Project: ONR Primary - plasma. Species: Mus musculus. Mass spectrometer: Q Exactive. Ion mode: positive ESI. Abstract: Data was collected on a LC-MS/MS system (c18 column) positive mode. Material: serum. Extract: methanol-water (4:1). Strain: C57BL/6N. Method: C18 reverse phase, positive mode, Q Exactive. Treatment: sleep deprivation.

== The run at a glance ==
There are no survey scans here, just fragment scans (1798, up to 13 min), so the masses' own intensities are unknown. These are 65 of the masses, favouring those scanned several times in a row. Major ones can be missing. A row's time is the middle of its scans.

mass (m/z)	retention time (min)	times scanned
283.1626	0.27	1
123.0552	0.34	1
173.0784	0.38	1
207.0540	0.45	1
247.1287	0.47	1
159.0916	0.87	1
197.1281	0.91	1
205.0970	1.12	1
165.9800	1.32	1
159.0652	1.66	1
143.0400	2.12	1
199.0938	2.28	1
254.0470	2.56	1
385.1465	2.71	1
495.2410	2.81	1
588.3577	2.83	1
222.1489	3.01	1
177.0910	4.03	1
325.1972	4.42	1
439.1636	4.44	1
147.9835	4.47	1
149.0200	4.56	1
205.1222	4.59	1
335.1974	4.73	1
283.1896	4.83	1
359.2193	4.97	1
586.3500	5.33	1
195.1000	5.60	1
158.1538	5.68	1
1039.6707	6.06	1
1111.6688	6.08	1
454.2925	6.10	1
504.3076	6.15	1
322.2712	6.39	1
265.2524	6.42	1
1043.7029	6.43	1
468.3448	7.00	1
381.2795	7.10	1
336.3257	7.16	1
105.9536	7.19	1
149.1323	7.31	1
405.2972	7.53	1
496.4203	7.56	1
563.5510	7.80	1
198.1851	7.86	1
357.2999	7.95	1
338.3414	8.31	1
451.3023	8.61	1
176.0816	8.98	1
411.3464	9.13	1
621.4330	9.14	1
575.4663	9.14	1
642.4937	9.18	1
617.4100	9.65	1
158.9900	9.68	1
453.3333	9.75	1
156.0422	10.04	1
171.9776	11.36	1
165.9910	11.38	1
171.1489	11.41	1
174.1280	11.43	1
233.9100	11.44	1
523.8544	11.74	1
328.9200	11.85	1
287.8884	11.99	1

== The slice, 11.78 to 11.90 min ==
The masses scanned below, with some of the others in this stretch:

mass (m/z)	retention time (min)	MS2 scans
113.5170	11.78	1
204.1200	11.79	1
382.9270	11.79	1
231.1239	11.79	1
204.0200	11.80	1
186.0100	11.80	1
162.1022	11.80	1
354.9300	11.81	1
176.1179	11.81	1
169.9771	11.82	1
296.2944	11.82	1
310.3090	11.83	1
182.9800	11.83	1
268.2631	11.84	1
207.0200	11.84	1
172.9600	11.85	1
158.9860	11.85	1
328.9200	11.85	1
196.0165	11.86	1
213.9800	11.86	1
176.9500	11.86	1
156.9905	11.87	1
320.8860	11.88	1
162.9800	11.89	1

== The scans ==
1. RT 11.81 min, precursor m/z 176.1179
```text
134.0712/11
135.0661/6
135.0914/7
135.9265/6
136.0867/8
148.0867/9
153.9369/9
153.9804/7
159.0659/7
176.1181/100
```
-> Best ion formula, uncertain: C10H14N3+. (p = 0.50).
Peak assignments: 134.0712 C7H8N3+ (loss of C3H6); 135.0914 C8H11N2+ (loss of C2H3N); 136.0867 C7H10N3+ (loss of C3H4); 148.0867 C8H10N3+ (loss of C2H4); 176.1181 precursor

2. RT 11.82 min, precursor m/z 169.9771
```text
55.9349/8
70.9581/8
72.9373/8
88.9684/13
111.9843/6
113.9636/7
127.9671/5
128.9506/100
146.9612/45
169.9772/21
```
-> Likely inorganic or metal-containing ion. (p = 0.80)

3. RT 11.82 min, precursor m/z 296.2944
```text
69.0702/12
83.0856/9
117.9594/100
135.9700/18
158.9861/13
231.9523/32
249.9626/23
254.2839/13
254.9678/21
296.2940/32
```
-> Best ion formula, uncertain: C19H38NO+. This spectrum alone may not be enough to confirm it. Some main peaks are unassigned, so the spectrum may be mixed.

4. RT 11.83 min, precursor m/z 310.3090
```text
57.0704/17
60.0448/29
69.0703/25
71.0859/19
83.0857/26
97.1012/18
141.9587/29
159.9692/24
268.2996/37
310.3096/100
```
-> Likely formula C20H39NO ([M+H]+, ion C20H40NO+). (p = 0.74).
Chance of each structure for C20H39NO [M+H]+: N-[(Z)-octadec-9-enyl]acetamide, CCCCCCCCC=CCCCCCCCCNC(C)=O, p=22%; not listed, p=78%
Peak assignments: 57.0704 C4H9+; 60.0448 C2H6NO+; 69.0703 C5H9+; 71.0859 C5H11+; 83.0857 C6H11+; 97.1012 C7H13+; 268.2996 C18H38N+ (loss of C2H2O); 310.3096 precursor

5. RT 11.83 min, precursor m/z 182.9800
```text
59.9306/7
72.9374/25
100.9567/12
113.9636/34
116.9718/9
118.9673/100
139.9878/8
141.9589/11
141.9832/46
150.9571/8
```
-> Likely inorganic or metal-containing ion. (p = 0.80)

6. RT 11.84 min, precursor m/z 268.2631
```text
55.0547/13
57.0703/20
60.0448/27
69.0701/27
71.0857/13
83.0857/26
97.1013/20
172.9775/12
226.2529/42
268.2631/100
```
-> Likely formula C17H33NO ([M+H]+, ion C17H34NO+). (p = 0.76).
Chance of each structure for C17H33NO [M+H]+: N-[(E)-pentadec-2-enyl]acetamide, CCCCCCCCCCCCC=CCNC(C)=O, p=26%; not listed, p=74%
Peak assignments: 55.0547 C4H7+; 57.0703 C4H9+; 60.0448 C2H6NO+; 69.0701 C5H9+; 71.0857 C5H11+; 83.0857 C6H11+; 97.1013 C7H13+; 226.2529 C15H32N+ (loss of C2H2O); 268.2631 precursor

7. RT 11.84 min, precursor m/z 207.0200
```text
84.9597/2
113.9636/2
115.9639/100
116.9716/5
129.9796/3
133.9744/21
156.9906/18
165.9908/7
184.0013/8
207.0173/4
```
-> Likely inorganic or metal-containing ion. A better scan would help confirm this. (p = 0.78)

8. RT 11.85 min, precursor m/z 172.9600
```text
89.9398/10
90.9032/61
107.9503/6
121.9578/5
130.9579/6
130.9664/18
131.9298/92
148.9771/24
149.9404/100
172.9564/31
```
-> Likely inorganic or metal-containing ion. (p = 0.80)

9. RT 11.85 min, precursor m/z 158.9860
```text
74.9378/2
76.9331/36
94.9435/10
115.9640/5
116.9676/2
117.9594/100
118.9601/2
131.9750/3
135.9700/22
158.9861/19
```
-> Likely inorganic or metal-containing ion. (p = 0.80)

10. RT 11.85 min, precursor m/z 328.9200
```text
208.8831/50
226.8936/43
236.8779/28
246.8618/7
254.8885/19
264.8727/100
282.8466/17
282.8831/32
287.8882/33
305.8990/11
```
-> Likely inorganic or metal-containing ion. (p = 0.80)

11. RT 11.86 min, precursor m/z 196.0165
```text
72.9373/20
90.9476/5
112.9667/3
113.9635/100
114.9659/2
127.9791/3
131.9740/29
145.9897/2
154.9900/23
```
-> Likely inorganic or metal-containing ion. (p = 0.80)

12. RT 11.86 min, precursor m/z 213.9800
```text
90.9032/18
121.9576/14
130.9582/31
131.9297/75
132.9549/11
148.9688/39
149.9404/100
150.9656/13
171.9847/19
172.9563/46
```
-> Likely inorganic or metal-containing ion. (p = 0.80)

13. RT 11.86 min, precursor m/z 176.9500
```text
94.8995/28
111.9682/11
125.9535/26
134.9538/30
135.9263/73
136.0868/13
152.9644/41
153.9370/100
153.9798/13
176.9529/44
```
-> Likely inorganic or metal-containing ion. (p = 0.80)

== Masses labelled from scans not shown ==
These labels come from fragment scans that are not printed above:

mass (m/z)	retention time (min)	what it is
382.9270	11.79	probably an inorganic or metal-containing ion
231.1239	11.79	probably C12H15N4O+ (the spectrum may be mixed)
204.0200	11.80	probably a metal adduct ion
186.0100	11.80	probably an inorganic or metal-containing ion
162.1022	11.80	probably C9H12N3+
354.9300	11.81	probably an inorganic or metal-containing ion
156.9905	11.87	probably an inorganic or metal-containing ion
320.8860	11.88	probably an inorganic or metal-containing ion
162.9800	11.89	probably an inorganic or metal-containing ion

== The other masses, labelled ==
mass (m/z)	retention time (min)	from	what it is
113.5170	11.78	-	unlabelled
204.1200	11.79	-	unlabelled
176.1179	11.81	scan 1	tentatively C10H14N3+
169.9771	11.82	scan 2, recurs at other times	probably an inorganic or metal-containing ion (perhaps background, or a peak's tail)
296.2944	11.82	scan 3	tentatively C19H38NO+ (the spectrum may be mixed)
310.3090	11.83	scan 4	probably C20H39NO [M+H]+
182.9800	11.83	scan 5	probably an inorganic or metal-containing ion
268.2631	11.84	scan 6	probably C17H33NO [M+H]+
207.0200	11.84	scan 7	probably an inorganic or metal-containing ion
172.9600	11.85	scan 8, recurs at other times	probably an inorganic or metal-containing ion (perhaps background, or a peak's tail)
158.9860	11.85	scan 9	probably an inorganic or metal-containing ion
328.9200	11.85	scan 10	probably an inorganic or metal-containing ion
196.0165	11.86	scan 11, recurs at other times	probably an inorganic or metal-containing ion (perhaps background, or a peak's tail)
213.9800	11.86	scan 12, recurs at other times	probably an inorganic or metal-containing ion (perhaps background, or a peak's tail)
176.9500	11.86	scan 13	probably an inorganic or metal-containing ion